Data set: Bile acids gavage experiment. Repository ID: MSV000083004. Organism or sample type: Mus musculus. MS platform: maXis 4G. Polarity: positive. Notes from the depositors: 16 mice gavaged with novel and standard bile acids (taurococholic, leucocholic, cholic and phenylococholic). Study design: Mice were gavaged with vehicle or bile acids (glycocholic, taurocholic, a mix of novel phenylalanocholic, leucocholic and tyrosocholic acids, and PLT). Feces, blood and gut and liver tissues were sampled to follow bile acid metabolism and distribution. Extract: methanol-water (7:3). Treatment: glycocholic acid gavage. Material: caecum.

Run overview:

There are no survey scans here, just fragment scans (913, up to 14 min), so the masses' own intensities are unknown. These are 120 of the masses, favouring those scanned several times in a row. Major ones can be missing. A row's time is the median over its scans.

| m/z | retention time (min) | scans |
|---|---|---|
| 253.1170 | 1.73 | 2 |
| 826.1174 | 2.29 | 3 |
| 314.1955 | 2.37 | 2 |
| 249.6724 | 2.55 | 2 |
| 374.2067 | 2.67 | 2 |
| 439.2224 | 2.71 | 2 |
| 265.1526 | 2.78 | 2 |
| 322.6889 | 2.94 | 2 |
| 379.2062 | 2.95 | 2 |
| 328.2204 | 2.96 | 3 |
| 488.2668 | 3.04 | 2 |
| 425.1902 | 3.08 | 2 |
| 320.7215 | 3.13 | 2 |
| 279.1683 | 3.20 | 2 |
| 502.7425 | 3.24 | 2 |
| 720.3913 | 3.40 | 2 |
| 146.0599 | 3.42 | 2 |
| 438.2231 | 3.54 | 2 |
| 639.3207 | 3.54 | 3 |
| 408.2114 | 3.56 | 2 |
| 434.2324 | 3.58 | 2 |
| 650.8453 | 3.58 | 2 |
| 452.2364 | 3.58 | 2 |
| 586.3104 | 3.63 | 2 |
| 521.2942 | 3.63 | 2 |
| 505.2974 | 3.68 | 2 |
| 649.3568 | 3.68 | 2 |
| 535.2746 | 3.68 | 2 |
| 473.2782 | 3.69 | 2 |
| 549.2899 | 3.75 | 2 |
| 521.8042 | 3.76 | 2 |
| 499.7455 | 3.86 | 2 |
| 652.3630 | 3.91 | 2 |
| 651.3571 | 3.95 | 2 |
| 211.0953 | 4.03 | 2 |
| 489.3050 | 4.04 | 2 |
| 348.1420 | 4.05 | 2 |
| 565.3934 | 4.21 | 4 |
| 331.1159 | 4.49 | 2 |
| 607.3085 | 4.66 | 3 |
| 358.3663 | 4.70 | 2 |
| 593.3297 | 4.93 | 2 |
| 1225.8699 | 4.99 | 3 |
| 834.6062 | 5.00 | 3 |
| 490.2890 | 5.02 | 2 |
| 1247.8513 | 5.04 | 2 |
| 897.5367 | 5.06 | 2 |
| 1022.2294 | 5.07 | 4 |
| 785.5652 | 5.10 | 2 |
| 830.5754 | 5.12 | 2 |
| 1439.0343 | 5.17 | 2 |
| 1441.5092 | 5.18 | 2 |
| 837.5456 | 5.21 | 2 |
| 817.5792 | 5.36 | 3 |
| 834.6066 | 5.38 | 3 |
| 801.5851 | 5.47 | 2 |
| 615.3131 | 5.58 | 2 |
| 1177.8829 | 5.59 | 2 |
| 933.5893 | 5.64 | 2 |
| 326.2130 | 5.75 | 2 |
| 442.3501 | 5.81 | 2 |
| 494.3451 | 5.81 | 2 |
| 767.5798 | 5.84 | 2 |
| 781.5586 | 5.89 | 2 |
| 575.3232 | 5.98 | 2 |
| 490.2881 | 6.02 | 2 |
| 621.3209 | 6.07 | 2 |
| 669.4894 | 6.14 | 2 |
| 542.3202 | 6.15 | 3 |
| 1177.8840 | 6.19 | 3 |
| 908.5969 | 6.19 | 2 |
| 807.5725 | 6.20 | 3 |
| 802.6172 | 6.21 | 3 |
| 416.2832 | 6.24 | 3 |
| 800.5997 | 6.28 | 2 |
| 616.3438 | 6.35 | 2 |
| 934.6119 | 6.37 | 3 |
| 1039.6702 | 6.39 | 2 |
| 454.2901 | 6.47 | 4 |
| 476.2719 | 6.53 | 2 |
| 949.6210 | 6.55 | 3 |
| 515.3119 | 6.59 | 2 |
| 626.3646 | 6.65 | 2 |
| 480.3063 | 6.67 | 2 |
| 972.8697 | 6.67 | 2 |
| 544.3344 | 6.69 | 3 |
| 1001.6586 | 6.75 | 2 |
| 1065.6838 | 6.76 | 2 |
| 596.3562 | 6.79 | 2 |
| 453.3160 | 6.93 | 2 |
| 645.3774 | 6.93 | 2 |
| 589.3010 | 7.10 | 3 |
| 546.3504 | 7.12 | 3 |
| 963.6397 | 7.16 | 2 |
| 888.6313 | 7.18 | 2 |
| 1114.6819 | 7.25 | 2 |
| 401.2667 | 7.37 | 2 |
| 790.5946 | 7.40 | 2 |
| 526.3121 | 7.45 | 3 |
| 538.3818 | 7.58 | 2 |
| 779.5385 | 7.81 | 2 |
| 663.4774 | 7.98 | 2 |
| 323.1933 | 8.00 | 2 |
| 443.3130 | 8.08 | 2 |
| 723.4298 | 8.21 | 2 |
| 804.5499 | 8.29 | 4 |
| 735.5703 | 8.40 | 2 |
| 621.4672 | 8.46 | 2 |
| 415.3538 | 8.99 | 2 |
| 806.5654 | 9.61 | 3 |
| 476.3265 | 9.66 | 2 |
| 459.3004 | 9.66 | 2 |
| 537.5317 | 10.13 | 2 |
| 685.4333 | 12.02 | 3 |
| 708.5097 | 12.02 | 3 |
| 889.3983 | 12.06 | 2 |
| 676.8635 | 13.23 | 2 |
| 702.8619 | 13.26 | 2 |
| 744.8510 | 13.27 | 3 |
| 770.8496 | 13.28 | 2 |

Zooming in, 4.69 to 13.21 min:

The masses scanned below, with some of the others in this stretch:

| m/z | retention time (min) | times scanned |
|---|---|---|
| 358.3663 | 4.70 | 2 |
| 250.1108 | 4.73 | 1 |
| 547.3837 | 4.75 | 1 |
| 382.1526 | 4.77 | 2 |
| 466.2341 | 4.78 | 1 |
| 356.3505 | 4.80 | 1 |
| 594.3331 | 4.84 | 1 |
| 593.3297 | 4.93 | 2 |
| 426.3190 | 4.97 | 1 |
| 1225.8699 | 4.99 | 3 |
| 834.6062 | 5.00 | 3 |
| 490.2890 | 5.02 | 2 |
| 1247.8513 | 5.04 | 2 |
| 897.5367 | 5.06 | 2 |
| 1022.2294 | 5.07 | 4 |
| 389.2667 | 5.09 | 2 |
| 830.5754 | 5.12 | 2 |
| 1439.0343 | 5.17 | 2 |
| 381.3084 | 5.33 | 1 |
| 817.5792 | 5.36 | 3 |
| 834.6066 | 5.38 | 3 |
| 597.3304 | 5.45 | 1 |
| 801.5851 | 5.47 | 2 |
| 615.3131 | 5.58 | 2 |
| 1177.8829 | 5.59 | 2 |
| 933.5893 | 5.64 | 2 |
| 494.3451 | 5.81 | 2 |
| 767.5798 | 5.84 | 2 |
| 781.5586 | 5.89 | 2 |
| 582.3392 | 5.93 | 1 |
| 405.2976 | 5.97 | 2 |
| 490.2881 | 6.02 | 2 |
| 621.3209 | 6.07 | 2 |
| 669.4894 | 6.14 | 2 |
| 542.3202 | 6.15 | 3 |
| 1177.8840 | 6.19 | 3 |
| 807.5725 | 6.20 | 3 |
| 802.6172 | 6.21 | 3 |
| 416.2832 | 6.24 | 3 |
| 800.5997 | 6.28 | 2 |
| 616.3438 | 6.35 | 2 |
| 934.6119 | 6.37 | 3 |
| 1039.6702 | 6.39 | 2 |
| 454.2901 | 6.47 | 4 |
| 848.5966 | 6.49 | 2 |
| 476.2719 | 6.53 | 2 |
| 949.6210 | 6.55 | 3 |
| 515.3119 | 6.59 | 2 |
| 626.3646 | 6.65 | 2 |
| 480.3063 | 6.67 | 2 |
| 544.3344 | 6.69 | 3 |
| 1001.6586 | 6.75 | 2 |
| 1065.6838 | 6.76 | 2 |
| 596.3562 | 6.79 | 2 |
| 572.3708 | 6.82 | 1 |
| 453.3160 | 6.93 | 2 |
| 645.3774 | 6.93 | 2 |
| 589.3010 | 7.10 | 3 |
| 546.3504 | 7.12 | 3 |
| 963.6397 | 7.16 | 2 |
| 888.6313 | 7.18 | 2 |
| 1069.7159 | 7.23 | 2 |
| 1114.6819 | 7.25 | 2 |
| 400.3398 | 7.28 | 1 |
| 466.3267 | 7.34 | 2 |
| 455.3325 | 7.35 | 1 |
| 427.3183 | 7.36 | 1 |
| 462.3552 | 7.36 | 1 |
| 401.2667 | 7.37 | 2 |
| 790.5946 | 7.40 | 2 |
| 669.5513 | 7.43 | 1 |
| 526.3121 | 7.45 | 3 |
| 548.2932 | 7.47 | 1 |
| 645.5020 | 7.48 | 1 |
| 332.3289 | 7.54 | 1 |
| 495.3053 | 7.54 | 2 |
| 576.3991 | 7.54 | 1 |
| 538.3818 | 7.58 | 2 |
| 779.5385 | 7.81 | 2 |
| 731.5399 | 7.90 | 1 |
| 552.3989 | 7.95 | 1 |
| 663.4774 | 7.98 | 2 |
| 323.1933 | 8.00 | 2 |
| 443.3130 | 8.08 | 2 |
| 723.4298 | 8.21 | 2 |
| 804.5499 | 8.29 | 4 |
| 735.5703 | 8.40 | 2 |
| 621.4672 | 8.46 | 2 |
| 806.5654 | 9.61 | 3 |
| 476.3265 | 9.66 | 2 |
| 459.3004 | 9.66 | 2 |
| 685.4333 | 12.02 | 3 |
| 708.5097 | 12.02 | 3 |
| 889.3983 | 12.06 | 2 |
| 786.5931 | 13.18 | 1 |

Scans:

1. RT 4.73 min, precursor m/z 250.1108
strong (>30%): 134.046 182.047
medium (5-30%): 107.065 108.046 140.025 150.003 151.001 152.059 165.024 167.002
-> Ion C11H16N5S+, likely [M+H]+ of C11H15N5S; structure open. Class: Imidazopyrimidines. A better scan would help confirm this.
Chance of each structure for C11H15N5S [M+H]+: 0.31 N-(3-methylbut-2-enyl)-2-methylsulfanyl-7H-purin-6-amine, CSc1nc(NCC=C(C)C)c2[nH]cnc2n1 | 0.69 not listed
Peak formulas, by exact mass: 134.046 = C5H4N5+ (C6H12S lost) | 165.024 = C6H5N4S+ (C5H11N lost)

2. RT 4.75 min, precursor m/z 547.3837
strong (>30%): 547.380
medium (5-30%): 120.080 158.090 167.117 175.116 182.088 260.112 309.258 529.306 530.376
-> Fragments with one fitting formula: 120.080 C8H10N+. Possible markers: 120.080 (phenylalanine immonium). No formula scored well. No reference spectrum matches.

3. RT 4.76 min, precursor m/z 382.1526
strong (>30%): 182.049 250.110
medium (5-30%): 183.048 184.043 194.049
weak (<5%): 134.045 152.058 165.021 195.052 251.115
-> [M+H]+ of C16H23N5O4S, probably CSc1nc(NCC=C(C)C)c2ncn(C3OC(CO)C(O)C3O)c2n1. Class: Purine nucleosides.
Chance of each structure for C16H23N5O4S [M+H]+: 0.73 CSc1nc(NCC=C(C)C)c2ncn(C3OC(CO)C(O)C3O)c2n1 | 0.27 not listed
Peak formulas, by exact mass: 183.048 = C9H11O2S+ (C7H13N5O2 lost) | 184.043 = C8H10NO2S+ (C8H14N4O2 lost)

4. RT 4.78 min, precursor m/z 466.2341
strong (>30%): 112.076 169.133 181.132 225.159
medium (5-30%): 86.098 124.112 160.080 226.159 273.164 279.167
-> Ion C23H36N3O5S+, likely [M+H]+ of C23H35N3O5S; structure open.
Peak formulas, by exact mass: 112.076 = C6H10NO+ | 124.112 = C8H14N+ | 160.080 = C7H14NOS+ | 169.133 = C9H17N2O+ | 225.159 = C12H21N2O2+ | 226.159 = C16H20N+

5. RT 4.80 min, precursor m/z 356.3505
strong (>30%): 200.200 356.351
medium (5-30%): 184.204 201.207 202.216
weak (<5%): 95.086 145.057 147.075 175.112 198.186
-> The ion is C22H46NO2+.
Peak formulas, by exact mass: 95.086 = C7H11+ | 198.186 = C12H24NO+ (C10H22O lost) | 200.200 = C12H26NO+ (C10H20O lost) | 202.216 = C12H28NO+ (C10H18O lost) | 356.351 = C22H46NO2+ (precursor)

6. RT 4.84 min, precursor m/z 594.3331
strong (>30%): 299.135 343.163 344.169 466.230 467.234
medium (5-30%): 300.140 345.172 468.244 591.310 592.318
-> Ion C33H45N4O6+, likely [M+H]+ of C33H44N4O6; structure open. Class: Tetrapyrroles and derivatives. The selected precursor is its M+1 isotope peak.

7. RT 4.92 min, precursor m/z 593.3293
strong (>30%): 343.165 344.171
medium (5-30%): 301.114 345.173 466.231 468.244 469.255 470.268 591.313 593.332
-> Ion C33H45N4O6+, likely [M+H]+ of C33H44N4O6; structure open. Class: Tetrapyrroles and derivatives.
Chance of each structure for C33H44N4O6 [M+H]+: 0.12 CCC1=C(C)C(=O)NC1CC1=NC(=Cc2[nH]c(CC3NC(=O)C(CC)C3C)c(C)c2CCC(=O)O)C(CCC(=O)O)=C1C (in silico) | 0.04 CCC=C(C)C(Cc1[nH]c(C=C2N=C(CC3NC(=O)C(C)=C3CC)C(C)=C2CCC(=O)O)c(CCC(=O)O)c1C)NC=O | 0.84 not listed
Peak formulas, by exact mass: 301.114 = C11H17N4O6+ | 343.165 = C19H23N2O4+ | 344.171 = C14H24N4O6+• | 466.231 = C26H32N3O5+ (C7H13NO lost) | 468.244 = C30H32N2O3+• | 469.255 = C26H35N3O5+• | 593.332 = C33H45N4O6+ (precursor)

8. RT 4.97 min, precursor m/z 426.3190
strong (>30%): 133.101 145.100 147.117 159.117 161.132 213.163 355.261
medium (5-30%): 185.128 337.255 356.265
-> The ion is C24H44NO5+. Class: Steroids and steroid derivatives.
Peak formulas, by exact mass: 133.101 = C10H13+ | 145.100 = C11H13+ | 147.117 = C11H15+ | 159.117 = C12H15+ | 161.132 = C12H17+ | 213.163 = C16H21+ | 337.255 = C24H33O+ | 355.261 = C24H35O2+

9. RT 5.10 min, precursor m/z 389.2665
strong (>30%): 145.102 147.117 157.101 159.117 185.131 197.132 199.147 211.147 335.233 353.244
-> The ion is C24H37O4+. Class: Steroids and steroid derivatives.
Peak formulas, by exact mass: 145.102 = C11H13+ | 147.117 = C11H15+ | 157.101 = C12H13+ | 159.117 = C12H15+ | 197.132 = C15H17+ (C9H20O4 lost) | 199.147 = C15H19+ (C9H18O4 lost) | 211.147 = C16H19+ (C8H18O4 lost)

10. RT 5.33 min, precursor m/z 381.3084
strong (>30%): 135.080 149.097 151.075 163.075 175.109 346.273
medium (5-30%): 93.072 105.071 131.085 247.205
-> Best ion formula, uncertain: C22H41N2O3+.
Peak formulas, by exact mass: 105.071 = C8H9+ | 131.085 = C10H11+ | 135.080 = C9H11O+ | 149.097 = C10H13O+ | 151.075 = C9H11O2+ | 163.075 = C10H11O2+ | 175.109 = C7H15N2O3+ | 247.205 = C17H27O+ (C5H14N2O2 lost) | 346.273 = C22H36NO2+ (H2O + NH3 lost)

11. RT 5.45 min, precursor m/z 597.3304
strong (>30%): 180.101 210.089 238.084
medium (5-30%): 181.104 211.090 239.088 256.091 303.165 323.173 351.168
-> No formula scored well. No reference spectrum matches.

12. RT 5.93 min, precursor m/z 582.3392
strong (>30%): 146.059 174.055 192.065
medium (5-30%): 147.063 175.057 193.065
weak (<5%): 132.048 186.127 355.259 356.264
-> Ion C34H48NO7+, likely [M+H]+ of C34H47NO7; structure open. Class: Steroids and steroid derivatives.
Chance of each structure for C34H47NO7 [M+H]+: 0.17 CC(CCC(=O)O)C1CCC2C3C(O)CC4CC(OC(=O)CC5C(=O)Nc6ccccc65)CCC4(C)C3CC(O)C12C (in silico) | 0.83 not listed
Peak formulas, by exact mass: 146.059 = C9H8NO+ | 174.055 = C10H8NO2+ | 192.065 = C10H10NO3+ | 193.065 = C14H9O+

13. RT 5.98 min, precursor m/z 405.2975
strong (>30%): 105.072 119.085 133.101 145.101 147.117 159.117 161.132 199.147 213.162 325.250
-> The ion is C25H41O4+. Class: Steroids and steroid derivatives.
Peak formulas, by exact mass: 119.085 = C9H11+ | 133.101 = C10H13+ | 145.101 = C11H13+ | 147.117 = C11H15+ | 159.117 = C12H15+ | 161.132 = C12H17+ | 199.147 = C15H19+ | 325.250 = C23H33O+

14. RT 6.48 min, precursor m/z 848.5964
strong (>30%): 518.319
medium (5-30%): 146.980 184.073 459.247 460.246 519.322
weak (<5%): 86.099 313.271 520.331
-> Best ion formula, uncertain: C50H83NNaO8+. Another ion of the same compound would help confirm this.
Peak formulas, by exact mass: 146.980 = C3HNO6+• | 518.319 = C28H47NaO7+•

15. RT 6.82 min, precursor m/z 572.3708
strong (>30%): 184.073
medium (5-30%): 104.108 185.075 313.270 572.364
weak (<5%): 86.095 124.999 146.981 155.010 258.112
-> [M+H]+ of LPC 22:4, C30H54NO7P.
Peak formulas, by exact mass: 184.073 = C5H15NO4P+ | 572.364 = C30H55NO7P+ (precursor)

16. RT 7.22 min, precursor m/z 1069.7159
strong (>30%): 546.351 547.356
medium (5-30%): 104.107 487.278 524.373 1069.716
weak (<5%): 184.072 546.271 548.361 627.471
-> The ion is C52H108N2NaO14P2+. Some main peaks are unassigned, so the spectrum may be mixed.

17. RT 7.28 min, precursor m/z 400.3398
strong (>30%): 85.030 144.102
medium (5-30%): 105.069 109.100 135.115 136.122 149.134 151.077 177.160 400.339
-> The ion is C23H46NO4+. A better scan would help confirm this.

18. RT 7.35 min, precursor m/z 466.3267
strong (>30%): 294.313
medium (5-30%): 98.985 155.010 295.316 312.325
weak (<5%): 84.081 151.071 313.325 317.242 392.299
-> The ion is C23H49NO6P+. A better scan would help confirm this.

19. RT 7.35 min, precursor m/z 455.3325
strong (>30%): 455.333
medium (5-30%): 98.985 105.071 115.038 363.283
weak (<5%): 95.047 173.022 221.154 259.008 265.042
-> The ion is C24H48NaO6+. A better scan would help confirm this.

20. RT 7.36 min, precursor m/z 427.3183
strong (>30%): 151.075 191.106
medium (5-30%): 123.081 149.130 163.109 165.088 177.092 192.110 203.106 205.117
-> The ion is C28H43O3+. Class: Prenol lipids.
Peak formulas, by exact mass: 123.081 = C8H11O+ | 151.075 = C9H11O2+ | 177.092 = C11H13O2+ | 191.106 = C12H15O2+ | 203.106 = C13H15O2+

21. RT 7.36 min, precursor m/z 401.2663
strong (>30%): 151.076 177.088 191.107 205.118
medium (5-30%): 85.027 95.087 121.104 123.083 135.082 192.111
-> Ion C25H37O4+, likely [M+H]+ of C25H36O4; structure open. A better scan would help confirm this.
Chance of each structure for C25H36O4 [M+H]+: 0.17 11'-carboxy-gamma-tocotrienol, CC(=CCCC1(C)CCc2cc(O)c(C)c(C)c2O1)CCC=C(C)CCC(=O)O | 0.83 not listed
Peak formulas, by exact mass: 151.076 = C9H11O2+ | 191.107 = C12H15O2+

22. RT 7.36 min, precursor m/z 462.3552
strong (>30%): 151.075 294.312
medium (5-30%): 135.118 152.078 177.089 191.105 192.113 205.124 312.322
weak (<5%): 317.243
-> Best ion formula, uncertain: C28H48NO4+. A better scan would help confirm this.
Peak formulas, by exact mass: 151.075 = C9H11O2+

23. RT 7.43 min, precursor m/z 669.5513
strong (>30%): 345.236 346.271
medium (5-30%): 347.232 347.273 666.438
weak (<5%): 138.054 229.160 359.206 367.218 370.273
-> Best ion formula, uncertain: C40H74N2NaO4+.
Peak formulas, by exact mass: 229.160 = C16H21O+ | 346.271 = C20H37NNaO2+

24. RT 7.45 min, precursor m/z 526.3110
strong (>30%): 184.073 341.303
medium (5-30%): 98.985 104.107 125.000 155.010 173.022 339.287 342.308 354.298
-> The ion is C24H49NO9P+. Class: Glycerophospholipids.
Peak formulas, by exact mass: 98.985 = H4O4P+ | 104.107 = C5H14NO+ | 125.000 = C2H6O4P+ | 155.010 = C3H8O5P+ | 184.073 = C5H15NO4P+ | 339.287 = C21H39O3+ (C3H10NO6P lost) | 354.298 = C21H40NO3+ (C3H9O6P lost)

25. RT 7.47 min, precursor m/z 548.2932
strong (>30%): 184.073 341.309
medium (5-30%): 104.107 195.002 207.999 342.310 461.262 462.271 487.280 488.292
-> Best ion formula, uncertain: C24H48NNaO9P+.
Peak formulas, by exact mass: 104.107 = C5H14NO+ | 195.002 = C3H9NaO6P+ | 207.999 = C3H8NNaO6P+ | 487.280 = C23H45NaO7P+ (CH3NO2 lost)

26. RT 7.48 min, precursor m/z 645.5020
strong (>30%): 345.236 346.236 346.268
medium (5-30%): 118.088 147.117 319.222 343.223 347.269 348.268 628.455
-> Fragments with one fitting formula: 147.117 C11H15+. No formula scored well. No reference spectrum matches.

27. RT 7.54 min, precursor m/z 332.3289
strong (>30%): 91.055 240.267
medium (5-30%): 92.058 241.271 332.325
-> The ion is C23H42N+. Class: Benzene and substituted derivatives. A better scan would help confirm this.
Peak formulas, by exact mass: 91.055 = C7H7+

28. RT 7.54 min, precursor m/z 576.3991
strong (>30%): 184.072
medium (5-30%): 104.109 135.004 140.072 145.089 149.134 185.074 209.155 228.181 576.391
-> Best ion formula, uncertain: C30H59NO7P+. Class: Glycerophospholipids.

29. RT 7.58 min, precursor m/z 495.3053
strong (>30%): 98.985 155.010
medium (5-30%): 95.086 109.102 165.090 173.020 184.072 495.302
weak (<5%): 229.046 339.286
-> Best ion formula, uncertain: C24H48O8P+. A better scan would help confirm this.
Peak formulas, by exact mass: 95.086 = C7H11+ | 109.102 = C8H13+ | 155.010 = C3H8O5P+ | 165.090 = C10H13O2+ | 173.020 = C3H10O6P+

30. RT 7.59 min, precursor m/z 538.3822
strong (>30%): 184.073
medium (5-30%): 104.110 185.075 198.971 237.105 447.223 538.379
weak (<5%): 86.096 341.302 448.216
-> A weak lead: LPC 19:0, C27H56NO7P, [M+H]+. A better scan would help confirm this.
Peak formulas, by exact mass: 86.096 = C5H12N+ | 184.073 = C5H15NO4P+

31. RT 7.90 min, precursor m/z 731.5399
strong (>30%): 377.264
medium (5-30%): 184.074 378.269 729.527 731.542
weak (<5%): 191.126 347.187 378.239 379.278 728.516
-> Best ion formula, uncertain: C42H76NaO8+. A better scan would help confirm this.

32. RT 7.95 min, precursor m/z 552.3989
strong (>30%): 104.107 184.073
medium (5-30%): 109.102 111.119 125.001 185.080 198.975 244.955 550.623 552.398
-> [M+H]+ of LPC 20:0, C28H58NO7P (rule-based lipid annotation).
Peak formulas, by exact mass: 104.107 = C5H14NO+ | 109.102 = C8H13+ | 125.001 = C2H6O4P+ | 184.073 = C5H15NO4P+ | 185.080 = C9H13O4+ | 552.398 = C28H59NO7P+ (precursor)

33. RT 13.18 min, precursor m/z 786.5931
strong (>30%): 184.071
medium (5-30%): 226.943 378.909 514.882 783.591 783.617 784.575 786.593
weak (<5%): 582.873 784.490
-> Best ion formula, uncertain: C44H85NO8P+.

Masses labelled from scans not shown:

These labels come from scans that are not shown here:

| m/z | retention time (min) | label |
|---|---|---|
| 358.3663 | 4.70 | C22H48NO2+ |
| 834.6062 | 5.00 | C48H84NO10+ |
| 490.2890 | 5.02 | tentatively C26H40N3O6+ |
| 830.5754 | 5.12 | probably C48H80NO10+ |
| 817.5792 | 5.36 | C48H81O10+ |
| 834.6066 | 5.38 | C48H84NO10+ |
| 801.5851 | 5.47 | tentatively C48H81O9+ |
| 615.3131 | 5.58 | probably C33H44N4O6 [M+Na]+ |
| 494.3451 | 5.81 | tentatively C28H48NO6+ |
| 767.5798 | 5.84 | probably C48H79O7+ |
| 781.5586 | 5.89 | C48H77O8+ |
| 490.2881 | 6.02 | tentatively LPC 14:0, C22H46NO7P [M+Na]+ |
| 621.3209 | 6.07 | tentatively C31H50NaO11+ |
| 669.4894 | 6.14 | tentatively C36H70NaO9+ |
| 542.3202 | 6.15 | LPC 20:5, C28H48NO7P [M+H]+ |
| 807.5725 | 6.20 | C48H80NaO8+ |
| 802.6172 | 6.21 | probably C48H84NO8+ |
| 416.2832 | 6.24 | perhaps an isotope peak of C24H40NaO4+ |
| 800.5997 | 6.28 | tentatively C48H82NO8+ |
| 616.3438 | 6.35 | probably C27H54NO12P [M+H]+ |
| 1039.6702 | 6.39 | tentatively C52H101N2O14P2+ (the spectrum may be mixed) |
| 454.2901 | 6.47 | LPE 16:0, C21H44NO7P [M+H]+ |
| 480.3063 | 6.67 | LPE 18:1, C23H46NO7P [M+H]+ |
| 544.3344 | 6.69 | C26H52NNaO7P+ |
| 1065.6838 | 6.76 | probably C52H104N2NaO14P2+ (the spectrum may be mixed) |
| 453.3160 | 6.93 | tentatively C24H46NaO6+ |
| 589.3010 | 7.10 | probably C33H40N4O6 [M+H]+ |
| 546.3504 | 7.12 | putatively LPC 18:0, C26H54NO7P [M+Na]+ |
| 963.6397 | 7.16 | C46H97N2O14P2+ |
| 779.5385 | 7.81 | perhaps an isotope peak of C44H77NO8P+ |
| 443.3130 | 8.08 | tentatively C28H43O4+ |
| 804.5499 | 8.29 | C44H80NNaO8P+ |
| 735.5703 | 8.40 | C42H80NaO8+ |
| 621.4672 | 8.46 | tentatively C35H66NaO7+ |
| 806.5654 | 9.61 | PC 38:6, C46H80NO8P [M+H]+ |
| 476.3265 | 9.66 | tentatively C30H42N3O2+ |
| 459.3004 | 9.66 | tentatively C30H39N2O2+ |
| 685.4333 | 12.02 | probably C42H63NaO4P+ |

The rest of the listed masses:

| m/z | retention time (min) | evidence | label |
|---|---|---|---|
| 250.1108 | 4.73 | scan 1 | probably C11H15N5S [M+H]+ |
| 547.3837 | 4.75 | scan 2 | no label |
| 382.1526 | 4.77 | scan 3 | likely CSc1nc(NCC=C(C)C)c2ncn(C3OC(CO)C(O)C3O)c2n1, C16H23N5O4S [M+H]+ |
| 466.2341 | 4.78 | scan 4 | probably C23H35N3O5S [M+H]+ |
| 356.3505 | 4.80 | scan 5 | C22H46NO2+ |
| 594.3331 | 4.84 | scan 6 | perhaps an isotope peak of C33H45N4O6+ |
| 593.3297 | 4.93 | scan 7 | probably C33H44N4O6 [M+H]+ |
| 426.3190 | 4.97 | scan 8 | C24H44NO5+ |
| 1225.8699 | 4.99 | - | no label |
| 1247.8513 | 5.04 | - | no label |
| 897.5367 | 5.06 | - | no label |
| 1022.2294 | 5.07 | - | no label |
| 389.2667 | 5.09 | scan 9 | C24H37O4+ |
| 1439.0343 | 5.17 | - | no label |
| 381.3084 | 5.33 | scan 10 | tentatively C22H41N2O3+ |
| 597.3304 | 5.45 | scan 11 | no label |
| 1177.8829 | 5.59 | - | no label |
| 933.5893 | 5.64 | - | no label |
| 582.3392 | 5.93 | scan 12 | probably C34H47NO7 [M+H]+ |
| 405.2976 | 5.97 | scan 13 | C25H41O4+ |
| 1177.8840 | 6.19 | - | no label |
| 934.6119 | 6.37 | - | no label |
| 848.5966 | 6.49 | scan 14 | tentatively C50H83NNaO8+ |
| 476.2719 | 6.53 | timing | probably [M+Na]+ of the molecule that gives 454.2901 (LPE 16:0) |
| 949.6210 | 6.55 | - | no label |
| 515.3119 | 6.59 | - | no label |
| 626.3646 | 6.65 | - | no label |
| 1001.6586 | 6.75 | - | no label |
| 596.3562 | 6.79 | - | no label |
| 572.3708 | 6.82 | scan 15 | LPC 22:4, C30H54NO7P [M+H]+ |
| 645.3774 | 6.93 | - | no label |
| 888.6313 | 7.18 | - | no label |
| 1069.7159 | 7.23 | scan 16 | probably C52H108N2NaO14P2+ (the spectrum may be mixed) |
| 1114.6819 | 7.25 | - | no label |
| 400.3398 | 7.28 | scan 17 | probably C23H46NO4+ |
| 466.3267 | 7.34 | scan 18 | probably C23H49NO6P+ |
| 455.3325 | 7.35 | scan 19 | probably C24H48NaO6+ |
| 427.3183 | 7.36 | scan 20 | C28H43O3+ |
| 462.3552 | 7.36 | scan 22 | tentatively C28H48NO4+ |
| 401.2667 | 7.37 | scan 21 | probably C25H36O4 [M+H]+ |
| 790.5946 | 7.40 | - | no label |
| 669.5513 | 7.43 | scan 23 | tentatively C40H74N2NaO4+ |
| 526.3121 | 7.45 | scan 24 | C24H49NO9P+ |
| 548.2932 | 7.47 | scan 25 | tentatively C24H48NNaO9P+ |
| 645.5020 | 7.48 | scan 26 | no label |
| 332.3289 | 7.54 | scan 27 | probably C23H42N+ |
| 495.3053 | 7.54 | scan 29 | tentatively C24H48O8P+ |
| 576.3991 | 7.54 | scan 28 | tentatively C30H59NO7P+ |
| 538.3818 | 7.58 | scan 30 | tentatively LPC 19:0, C27H56NO7P [M+H]+ |
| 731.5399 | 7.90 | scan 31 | tentatively C42H76NaO8+ |
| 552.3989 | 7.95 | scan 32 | LPC 20:0, C28H58NO7P [M+H]+ |
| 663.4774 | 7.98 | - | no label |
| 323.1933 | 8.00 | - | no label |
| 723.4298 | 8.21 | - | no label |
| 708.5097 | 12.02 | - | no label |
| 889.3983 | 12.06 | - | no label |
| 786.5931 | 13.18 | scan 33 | tentatively C44H85NO8P+ |

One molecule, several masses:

- At 6.47 min, 2 masses probably come from one molecule, LPE 16:0 (C21H44NO7P): 454.2901 [M+H]+ and 476.2719 [M+Na]+.